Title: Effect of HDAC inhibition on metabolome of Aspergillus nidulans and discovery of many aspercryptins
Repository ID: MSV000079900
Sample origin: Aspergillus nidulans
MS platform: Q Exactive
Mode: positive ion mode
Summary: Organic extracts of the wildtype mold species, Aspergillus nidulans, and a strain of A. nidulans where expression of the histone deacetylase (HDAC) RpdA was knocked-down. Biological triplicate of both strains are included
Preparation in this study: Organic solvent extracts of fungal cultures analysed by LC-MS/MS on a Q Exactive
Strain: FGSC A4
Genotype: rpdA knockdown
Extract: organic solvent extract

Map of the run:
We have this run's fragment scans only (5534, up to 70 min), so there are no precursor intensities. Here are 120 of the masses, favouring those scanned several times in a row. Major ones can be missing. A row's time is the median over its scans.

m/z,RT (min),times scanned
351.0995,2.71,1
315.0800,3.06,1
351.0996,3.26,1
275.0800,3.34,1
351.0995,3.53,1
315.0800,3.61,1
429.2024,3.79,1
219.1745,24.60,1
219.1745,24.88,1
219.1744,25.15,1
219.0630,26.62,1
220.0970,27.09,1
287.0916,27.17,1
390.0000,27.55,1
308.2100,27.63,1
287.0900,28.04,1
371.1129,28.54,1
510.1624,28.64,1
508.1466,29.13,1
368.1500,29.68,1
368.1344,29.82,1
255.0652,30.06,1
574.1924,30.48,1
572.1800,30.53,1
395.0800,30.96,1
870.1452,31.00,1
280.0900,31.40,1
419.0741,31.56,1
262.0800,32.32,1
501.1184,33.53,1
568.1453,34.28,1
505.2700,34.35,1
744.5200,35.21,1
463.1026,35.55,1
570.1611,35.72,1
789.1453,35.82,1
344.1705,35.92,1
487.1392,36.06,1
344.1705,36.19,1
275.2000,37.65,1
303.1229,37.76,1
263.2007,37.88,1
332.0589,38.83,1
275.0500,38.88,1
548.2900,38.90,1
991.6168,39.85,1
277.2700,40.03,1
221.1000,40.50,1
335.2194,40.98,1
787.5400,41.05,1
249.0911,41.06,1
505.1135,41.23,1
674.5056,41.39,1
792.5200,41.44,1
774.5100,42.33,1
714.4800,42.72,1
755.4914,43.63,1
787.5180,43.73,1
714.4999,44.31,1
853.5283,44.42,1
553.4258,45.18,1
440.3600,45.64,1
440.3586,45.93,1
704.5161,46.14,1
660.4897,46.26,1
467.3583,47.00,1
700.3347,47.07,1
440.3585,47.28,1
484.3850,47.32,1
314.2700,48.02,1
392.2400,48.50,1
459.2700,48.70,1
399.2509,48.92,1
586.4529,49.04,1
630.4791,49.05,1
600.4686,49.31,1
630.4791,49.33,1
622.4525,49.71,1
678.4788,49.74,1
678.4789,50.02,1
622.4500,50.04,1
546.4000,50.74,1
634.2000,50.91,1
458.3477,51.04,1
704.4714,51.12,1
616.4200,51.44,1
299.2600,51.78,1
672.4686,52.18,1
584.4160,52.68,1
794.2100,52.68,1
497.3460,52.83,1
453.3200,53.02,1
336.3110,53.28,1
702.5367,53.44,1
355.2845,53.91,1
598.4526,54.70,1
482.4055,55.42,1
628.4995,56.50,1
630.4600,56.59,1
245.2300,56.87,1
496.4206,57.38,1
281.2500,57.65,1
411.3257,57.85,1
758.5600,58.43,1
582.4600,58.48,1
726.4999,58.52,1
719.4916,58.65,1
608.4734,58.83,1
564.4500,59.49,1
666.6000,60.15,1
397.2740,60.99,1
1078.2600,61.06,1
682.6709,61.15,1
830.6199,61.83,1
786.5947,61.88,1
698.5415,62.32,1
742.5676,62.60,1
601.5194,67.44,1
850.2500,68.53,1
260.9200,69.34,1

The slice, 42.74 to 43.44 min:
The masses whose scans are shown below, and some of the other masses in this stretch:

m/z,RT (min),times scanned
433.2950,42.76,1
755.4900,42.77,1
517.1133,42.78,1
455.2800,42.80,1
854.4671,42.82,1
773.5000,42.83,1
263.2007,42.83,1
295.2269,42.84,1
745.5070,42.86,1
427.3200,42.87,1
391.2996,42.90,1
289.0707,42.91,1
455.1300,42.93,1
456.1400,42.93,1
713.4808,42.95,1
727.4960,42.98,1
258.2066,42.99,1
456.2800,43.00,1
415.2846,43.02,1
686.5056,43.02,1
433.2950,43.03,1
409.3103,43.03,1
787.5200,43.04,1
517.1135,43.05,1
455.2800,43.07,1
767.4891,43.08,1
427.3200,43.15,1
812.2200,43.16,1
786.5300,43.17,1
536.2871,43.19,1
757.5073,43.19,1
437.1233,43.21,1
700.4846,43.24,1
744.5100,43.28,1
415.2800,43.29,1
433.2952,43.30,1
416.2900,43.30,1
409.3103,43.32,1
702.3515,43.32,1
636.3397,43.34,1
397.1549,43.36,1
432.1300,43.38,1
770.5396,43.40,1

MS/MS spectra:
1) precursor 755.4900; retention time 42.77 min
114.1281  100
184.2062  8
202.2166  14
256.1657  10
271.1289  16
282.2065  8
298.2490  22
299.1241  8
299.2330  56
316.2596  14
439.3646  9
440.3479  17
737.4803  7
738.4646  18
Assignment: Neutral losses: NH3 to 738.4646. By mass alone: 114.1281 C7H16N+.

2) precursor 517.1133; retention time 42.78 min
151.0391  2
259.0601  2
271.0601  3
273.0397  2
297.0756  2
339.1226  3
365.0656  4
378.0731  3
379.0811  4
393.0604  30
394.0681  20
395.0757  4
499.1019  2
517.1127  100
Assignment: Likely formula C28H20O10 ([M+H]+, ion C28H21O10+).
Peak formulas, by exact mass: 151.0391: C8H7O3+ | 259.0601: C14H11O5+ | 271.0601: C15H11O5+ | 273.0397: C14H9O6+ | 297.0756: C17H13O5+ | 365.0656: C20H13O7+ | 378.0731: C21H14O7+• | 379.0811: C21H15O7+ | 393.0604: C21H13O8+ | 394.0681: C21H14O8+• | 395.0757: C21H15O8+ | 499.1019: C28H19O9+ (loss of H2O) | 517.1127: C28H21O10+ (precursor)

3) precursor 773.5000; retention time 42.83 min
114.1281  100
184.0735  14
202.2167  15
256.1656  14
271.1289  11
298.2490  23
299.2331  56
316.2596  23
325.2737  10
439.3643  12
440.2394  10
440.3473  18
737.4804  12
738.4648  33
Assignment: Neutral losses: H2O + NH3 to 738.4648, 2 H2O to 737.4804. By mass alone: 114.1281 C7H16N+.

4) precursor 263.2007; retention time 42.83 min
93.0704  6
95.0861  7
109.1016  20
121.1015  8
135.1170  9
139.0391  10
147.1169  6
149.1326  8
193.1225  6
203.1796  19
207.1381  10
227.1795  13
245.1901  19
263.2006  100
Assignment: The ion is C17H27O2+.
Peak formulas, by exact mass: 93.0704: C7H9+ | 95.0861: C7H11+ | 109.1016: C8H13+ | 121.1015: C9H13+ | 135.1170: C10H15+ | 147.1169: C11H15+ | 149.1326: C11H17+ | 193.1225: C12H17O2+ (loss of C5H10) | 203.1796: C15H23+ (loss of C2H4O2) | 207.1381: C13H19O2+ (loss of C4H8) | 227.1795: C17H23+ (loss of 2 H2O) | 245.1901: C17H25O+ (loss of H2O) | 263.2006: C17H27O2+ (precursor)

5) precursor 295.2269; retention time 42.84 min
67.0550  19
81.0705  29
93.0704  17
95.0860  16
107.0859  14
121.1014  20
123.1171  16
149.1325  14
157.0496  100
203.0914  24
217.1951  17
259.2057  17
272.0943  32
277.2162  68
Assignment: The ion is C18H31O3+.
Peak formulas, by exact mass: 67.0550: C5H7+ | 81.0705: C6H9+ | 93.0704: C7H9+ | 95.0860: C7H11+ | 107.0859: C8H11+ | 121.1014: C9H13+ | 123.1171: C9H15+ | 149.1325: C11H17+ | 217.1951: C16H25+ (loss of C2H6O3) | 259.2057: C18H27O+ (loss of 2 H2O) | 277.2162: C18H29O2+ (loss of H2O)

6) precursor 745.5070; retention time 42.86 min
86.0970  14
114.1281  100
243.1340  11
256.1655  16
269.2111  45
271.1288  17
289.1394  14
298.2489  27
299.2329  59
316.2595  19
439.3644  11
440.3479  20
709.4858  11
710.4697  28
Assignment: Likely formula C36H68N6O10 ([M+H]+, ion C36H69N6O10+). Likely class: Carboxylic acids and derivatives.
Peak formulas, by exact mass: 86.0970: C5H12N+ | 114.1281: C7H16N+ | 243.1340: C11H19N2O4+ | 256.1655: C12H22N3O3+ | 269.2111: C16H29O3+ | 271.1288: C12H19N2O5+ | 289.1394: C12H21N2O6+ | 298.2489: C16H32N3O2+ | 299.2329: C16H31N2O3+ | 316.2595: C16H34N3O3+ | 439.3644: C24H47N4O3+ | 709.4858: C36H65N6O8+ (loss of 2 H2O) | 710.4697: C36H64N5O9+ (loss of H2O + NH3)

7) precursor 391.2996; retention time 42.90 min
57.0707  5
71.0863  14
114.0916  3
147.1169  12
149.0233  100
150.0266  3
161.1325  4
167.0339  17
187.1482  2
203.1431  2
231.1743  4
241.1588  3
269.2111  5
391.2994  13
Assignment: Best ion formula, uncertain: C28H39O+. This ion alone may not settle the call. Some main peaks are unassigned, so the spectrum may be mixed.

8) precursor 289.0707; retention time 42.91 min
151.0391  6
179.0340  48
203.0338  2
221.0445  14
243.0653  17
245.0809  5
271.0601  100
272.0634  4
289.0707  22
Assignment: Likely formula C15H12O6 ([M+H]+, ion C15H13O6+).
Peak formulas, by exact mass: 151.0391: C8H7O3+ | 179.0340: C9H7O4+ | 221.0445: C11H9O5+ (loss of C4H4O) | 243.0653: C14H11O4+ (loss of CH2O2) | 245.0809: C14H13O4+ (loss of CO2) | 271.0601: C15H11O5+ (loss of H2O) | 289.0707: C15H13O6+ (precursor)

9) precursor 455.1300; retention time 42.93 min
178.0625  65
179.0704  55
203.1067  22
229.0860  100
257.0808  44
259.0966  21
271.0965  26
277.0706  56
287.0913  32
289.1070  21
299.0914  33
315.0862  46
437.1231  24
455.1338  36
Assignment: Candidate ion formulas, none certain: C22H24NaO9+, score 0.17; C20H27N2O6S2+, score 0.09.

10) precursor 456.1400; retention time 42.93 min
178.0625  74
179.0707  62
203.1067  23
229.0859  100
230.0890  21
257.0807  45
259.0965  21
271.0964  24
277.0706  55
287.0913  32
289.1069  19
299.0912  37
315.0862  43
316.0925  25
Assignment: Candidate ion formulas, none certain: C22H22N3O8+, score 0.86. The first would be C22H21N3O8 as [M+H]+. Assuming C22H22N3O8+: peaks explained: 316.0925 C15H14N3O5+, 287.0913 C16H15O5+, 277.0706 C14H13O6+, 271.0964 C16H15O4+, 259.0965 C15H15O4+, 257.0807 C15H13O4+, 229.0859 C14H13O3+, 203.1067 C13H15O2+, 179.0707 C10H11O3+, 178.0625 C8H8N3O2+.

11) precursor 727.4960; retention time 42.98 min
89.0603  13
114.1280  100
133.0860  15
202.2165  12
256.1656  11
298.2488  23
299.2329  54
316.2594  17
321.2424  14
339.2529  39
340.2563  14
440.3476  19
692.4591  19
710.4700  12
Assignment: Best ion formula, uncertain: C36H67N6O9+.
Peak formulas, by exact mass: 114.1280: C7H16N+ | 202.2165: C12H28NO+ | 256.1656: C12H22N3O3+ | 299.2329: C16H31N2O3+ | 321.2424: C20H33O3+ | 692.4591: C36H62N5O8+ (loss of H2O + NH3) | 710.4700: C36H64N5O9+ (loss of NH3)

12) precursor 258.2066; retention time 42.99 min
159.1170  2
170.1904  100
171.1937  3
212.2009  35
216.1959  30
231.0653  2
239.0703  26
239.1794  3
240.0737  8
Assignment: Likely formula C14H27NO3 ([M+H]+, ion C14H28NO3+). Likely class: Carboxylic acids and derivatives.
Peak formulas, by exact mass: 170.1904: C11H24N+ (loss of C3H4O3) | 212.2009: C13H26NO+ (loss of CH2O2) | 216.1959: C12H26NO2+ (loss of C2H2O)
Ranked candidates for C14H27NO3 [M+H]+: 2-acetamidododecanoic acid, CCCCCCCCCCC(NC(C)=O)C(=O)O, p=0.43 | other, p=0.57

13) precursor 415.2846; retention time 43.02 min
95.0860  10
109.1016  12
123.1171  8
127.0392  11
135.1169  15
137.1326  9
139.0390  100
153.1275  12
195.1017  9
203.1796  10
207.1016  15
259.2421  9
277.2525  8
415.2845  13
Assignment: The ion is C26H39O4+.
Peak formulas, by exact mass: 95.0860: C7H11+ | 109.1016: C8H13+ | 123.1171: C9H15+ | 127.0392: C6H7O3+ | 135.1169: C10H15+ | 137.1326: C10H17+ | 139.0390: C7H7O3+ | 153.1275: C10H17O+ | 195.1017: C11H15O3+ | 203.1796: C15H23+ | 207.1016: C12H15O3+ | 259.2421: C19H31+ | 277.2525: C19H33O+ | 415.2845: C26H39O4+ (precursor)

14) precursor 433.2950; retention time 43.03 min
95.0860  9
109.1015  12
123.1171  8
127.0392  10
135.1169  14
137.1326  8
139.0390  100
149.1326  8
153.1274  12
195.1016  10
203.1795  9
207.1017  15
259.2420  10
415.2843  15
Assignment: The ion is C26H41O5+. Likely class: Prenol lipids.
Peak formulas, by exact mass: 95.0860: C7H11+ | 109.1015: C8H13+ | 123.1171: C9H15+ | 127.0392: C6H7O3+ | 135.1169: C10H15+ | 137.1326: C10H17+ | 139.0390: C7H7O3+ | 149.1326: C11H17+ | 153.1274: C10H17O+ | 195.1016: C11H15O3+ | 203.1795: C15H23+ | 207.1017: C12H15O3+ | 259.2420: C19H31+ | 415.2843: C26H39O4+ (loss of H2O)

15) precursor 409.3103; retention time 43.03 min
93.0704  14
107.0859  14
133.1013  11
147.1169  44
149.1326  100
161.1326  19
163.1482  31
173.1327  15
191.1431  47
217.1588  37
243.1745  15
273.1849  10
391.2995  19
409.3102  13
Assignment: The ion is C28H41O2+.
Peak formulas, by exact mass: 93.0704: C7H9+ | 107.0859: C8H11+ | 133.1013: C10H13+ | 147.1169: C11H15+ | 149.1326: C11H17+ | 161.1326: C12H17+ | 163.1482: C12H19+ | 173.1327: C13H17+ | 191.1431: C13H19O+ | 217.1588: C15H21O+ | 243.1745: C17H23O+ | 273.1849: C18H25O2+ | 391.2995: C28H39O+ (loss of H2O) | 409.3102: C28H41O2+ (precursor)

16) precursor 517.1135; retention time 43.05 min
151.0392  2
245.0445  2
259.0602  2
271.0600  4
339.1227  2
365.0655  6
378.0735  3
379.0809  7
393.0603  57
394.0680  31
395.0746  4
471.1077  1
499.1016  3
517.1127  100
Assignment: Likely formula C28H20O10 ([M+H]+, ion C28H21O10+).
Peak formulas, by exact mass: 271.0600: C15H11O5+ | 365.0655: C20H13O7+ | 379.0809: C21H15O7+ | 393.0603: C21H13O8+ | 394.0680: C21H14O8+• | 499.1016: C28H19O9+ (loss of H2O) | 517.1127: C28H21O10+ (precursor)

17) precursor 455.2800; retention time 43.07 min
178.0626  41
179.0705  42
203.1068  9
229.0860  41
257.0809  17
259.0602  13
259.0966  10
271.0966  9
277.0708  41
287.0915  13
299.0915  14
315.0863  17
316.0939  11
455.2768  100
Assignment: No annotation.

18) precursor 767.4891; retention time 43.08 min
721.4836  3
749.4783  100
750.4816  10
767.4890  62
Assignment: Likely formula C36H68N6O10 ([M+Na]+, ion C36H68N6NaO10+). This ion alone may not settle the call.
Peak formulas, by exact mass: 749.4783: C36H66N6NaO9+ (loss of H2O) | 767.4890: C36H68N6NaO10+ (precursor)

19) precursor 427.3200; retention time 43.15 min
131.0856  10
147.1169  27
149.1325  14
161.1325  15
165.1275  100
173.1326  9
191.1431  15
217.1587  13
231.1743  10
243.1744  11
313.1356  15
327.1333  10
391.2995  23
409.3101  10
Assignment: Best ion formula, uncertain: C28H43O3+. This ion alone may not settle the call.
Peak formulas, by exact mass: 131.0856: C10H11+ | 147.1169: C11H15+ | 149.1325: C11H17+ | 161.1325: C12H17+ | 165.1275: C11H17O+ | 173.1326: C13H17+ | 191.1431: C13H19O+ | 217.1587: C15H21O+ | 231.1743: C16H23O+ | 243.1744: C17H23O+ | 391.2995: C28H39O+ (loss of 2 H2O) | 409.3101: C28H41O2+ (loss of H2O)

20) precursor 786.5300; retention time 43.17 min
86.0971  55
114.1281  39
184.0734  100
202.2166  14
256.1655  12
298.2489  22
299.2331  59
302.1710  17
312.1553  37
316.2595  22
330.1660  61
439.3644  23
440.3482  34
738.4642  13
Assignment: By mass alone: 114.1281 C7H16N+, 86.0971 C5H12N+.

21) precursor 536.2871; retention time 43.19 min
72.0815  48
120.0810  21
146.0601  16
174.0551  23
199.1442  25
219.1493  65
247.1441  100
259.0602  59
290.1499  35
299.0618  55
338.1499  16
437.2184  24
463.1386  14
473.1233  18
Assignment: Likely formula C29H37N5O5 ([M+H]+, ion C29H38N5O5+).
Peak formulas, by exact mass: 72.0815: C4H10N+ | 120.0810: C8H10N+ | 146.0601: C9H8NO+ | 174.0551: C10H8NO2+ | 199.1442: C10H19N2O2+ | 219.1493: C13H19N2O+ | 247.1441: C14H19N2O2+ | 259.0602: C14H11O5+ | 290.1499: C15H20N3O3+ | 338.1499: C19H20N3O3+ | 437.2184: C24H29N4O4+ (loss of C5H9NO)
Ranked candidates for C29H37N5O5 [M+H]+: CC(C)C1NC(=O)C(Cc2ccccc2)NC(=O)C(CC(=O)c2ccccc2N)NC(=O)C(C(C)C)NC1=O (in silico), p=0.10 | other, p=0.90

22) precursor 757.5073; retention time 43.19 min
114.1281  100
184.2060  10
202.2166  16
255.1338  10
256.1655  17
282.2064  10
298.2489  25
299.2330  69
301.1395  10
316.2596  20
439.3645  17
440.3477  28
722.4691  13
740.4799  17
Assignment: Best ion formula, uncertain: C37H69N6O10+.
Peak formulas, by exact mass: 114.1281: C7H16N+ | 184.2060: C12H26N+ | 202.2166: C12H28NO+ | 255.1338: C12H19N2O4+ | 256.1655: C12H22N3O3+ | 282.2064: C16H28NO3+ | 298.2489: C16H32N3O2+ | 299.2330: C16H31N2O3+ | 301.1395: C13H21N2O6+ | 316.2596: C16H34N3O3+ | 439.3645: C24H47N4O3+ | 722.4691: C37H64N5O9+ (loss of H2O + NH3) | 740.4799: C37H66N5O10+ (loss of NH3)

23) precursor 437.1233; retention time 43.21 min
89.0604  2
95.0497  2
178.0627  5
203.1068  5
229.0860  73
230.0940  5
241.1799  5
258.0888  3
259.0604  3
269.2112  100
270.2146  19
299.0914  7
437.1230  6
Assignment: Likely formula C24H20O8 ([M+H]+, ion C24H21O8+). Some main peaks are unassigned, so the spectrum may be mixed.

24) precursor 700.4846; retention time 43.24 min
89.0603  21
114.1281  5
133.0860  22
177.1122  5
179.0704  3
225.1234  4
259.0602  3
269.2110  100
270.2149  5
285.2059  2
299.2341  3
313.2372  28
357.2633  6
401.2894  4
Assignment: By mass alone: 114.1281 C7H16N+, 89.0603 C4H9O2+. Commonly read as 89.0603 (polyethylene glycol unit), though other structures fit.

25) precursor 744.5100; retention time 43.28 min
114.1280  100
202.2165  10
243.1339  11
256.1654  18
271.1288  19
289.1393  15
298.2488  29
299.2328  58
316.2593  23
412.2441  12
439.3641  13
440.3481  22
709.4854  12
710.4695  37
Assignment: Best ion formula, uncertain: C36H74NO14+. A better scan would help confirm this.

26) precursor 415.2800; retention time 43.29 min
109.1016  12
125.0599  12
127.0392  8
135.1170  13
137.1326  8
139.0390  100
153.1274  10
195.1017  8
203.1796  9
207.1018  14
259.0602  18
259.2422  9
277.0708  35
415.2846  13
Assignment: By mass alone: 137.1326 C10H17+, 135.1170 C10H15+, 127.0392 C6H7O3+, 125.0599 C7H9O2+, 109.1016 C8H13+.

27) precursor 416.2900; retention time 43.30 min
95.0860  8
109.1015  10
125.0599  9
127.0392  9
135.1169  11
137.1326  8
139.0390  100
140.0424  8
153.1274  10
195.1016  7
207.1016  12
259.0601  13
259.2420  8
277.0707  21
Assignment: By mass alone: 137.1326 C10H17+, 135.1169 C10H15+, 127.0392 C6H7O3+, 125.0599 C7H9O2+, 109.1015 C8H13+, 95.0860 C7H11+.

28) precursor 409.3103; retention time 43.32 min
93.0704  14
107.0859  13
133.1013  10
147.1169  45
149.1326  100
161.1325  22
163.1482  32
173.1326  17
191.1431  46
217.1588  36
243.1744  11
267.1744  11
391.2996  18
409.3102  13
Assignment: The ion is C28H41O2+.
Peak formulas, by exact mass: 93.0704: C7H9+ | 107.0859: C8H11+ | 133.1013: C10H13+ | 147.1169: C11H15+ | 149.1326: C11H17+ | 161.1325: C12H17+ | 163.1482: C12H19+ | 173.1326: C13H17+ | 191.1431: C13H19O+ | 217.1588: C15H21O+ | 243.1744: C17H23O+ | 267.1744: C19H23O+ | 391.2996: C28H39O+ (loss of H2O) | 409.3102: C28H41O2+ (precursor)

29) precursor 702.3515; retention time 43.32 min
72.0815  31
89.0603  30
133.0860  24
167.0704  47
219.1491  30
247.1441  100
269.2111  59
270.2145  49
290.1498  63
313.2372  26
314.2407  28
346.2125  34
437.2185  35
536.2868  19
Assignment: By mass alone: 89.0603 C4H9O2+, 72.0815 C4H10N+. Commonly read as 89.0603 (polyethylene glycol unit), though other structures fit.

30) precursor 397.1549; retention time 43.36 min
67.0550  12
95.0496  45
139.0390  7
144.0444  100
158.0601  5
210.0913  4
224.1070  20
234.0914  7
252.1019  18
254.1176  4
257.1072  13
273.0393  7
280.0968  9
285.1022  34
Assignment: Likely formula C25H20N2O3 ([M+H]+, ion C25H21N2O3+).
Peak formulas, by exact mass: 67.0550: C5H7+ | 95.0496: C6H7O+ | 139.0390: C7H7O3+ | 144.0444: C9H6NO+ | 158.0601: C10H8NO+ | 210.0913: C14H12NO+ | 224.1070: C15H14NO+ | 234.0914: C16H12NO+ | 252.1019: C16H14NO2+ | 254.1176: C16H16NO2+ | 257.1072: C18H13N2+ | 280.0968: C17H14NO3+ | 285.1022: C19H13N2O+

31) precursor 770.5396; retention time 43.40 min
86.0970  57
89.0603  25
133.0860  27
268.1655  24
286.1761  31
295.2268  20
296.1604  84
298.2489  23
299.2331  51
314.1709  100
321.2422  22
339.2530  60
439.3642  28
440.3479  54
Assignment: By mass alone: 89.0603 C4H9O2+, 86.0970 C5H12N+. Commonly read as 89.0603 (polyethylene glycol unit), though other structures fit.

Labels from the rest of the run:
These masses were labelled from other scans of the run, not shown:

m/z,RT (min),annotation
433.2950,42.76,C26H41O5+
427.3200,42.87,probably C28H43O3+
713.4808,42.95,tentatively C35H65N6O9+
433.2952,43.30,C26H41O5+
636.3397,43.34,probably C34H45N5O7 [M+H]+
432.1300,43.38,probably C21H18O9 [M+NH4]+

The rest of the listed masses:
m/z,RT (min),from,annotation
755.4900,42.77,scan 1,not assigned
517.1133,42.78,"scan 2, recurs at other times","probably C28H20O10 [M+H]+ (perhaps background, or a peak's tail)"
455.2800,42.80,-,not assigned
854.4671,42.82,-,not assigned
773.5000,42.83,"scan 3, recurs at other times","not assigned (perhaps background, or a peak's tail)"
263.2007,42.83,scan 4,C17H27O2+
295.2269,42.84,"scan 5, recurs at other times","C18H31O3+ (perhaps background, or a peak's tail)"
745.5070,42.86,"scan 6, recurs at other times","probably C36H68N6O10 [M+H]+ (perhaps background, or a peak's tail)"
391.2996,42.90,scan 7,tentatively C28H39O+ (the spectrum may be mixed)
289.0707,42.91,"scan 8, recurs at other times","probably C15H12O6 [M+H]+ (perhaps background, or a peak's tail)"
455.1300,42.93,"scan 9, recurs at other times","not assigned (perhaps background, or a peak's tail)"
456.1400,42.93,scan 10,not assigned
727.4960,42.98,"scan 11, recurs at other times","tentatively C36H67N6O9+ (perhaps background, or a peak's tail)"
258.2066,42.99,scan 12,probably C14H27NO3 [M+H]+
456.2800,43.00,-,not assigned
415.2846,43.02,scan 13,C26H39O4+
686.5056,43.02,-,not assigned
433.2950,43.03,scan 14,C26H41O5+
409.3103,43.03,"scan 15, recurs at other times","C28H41O2+ (perhaps background, or a peak's tail)"
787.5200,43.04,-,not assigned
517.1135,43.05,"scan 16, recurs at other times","probably C28H20O10 [M+H]+ (perhaps background, or a peak's tail)"
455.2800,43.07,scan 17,not assigned
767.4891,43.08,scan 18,probably C36H68N6O10 [M+Na]+
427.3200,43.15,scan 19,tentatively C28H43O3+
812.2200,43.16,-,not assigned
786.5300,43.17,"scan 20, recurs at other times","not assigned (perhaps background, or a peak's tail)"
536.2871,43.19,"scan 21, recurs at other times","probably C29H37N5O5 [M+H]+ (perhaps background, or a peak's tail)"
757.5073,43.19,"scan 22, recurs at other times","tentatively C37H69N6O10+ (perhaps background, or a peak's tail)"
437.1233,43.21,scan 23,probably C24H20O8 [M+H]+ (the spectrum may be mixed)
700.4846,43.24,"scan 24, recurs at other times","not assigned (perhaps background, or a peak's tail)"
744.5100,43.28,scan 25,tentatively C36H74NO14+
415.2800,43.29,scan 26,not assigned
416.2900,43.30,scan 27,not assigned
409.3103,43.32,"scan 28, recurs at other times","C28H41O2+ (perhaps background, or a peak's tail)"
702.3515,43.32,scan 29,not assigned
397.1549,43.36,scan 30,probably C25H20N2O3 [M+H]+
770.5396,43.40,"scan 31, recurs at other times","not assigned (perhaps background, or a peak's tail)"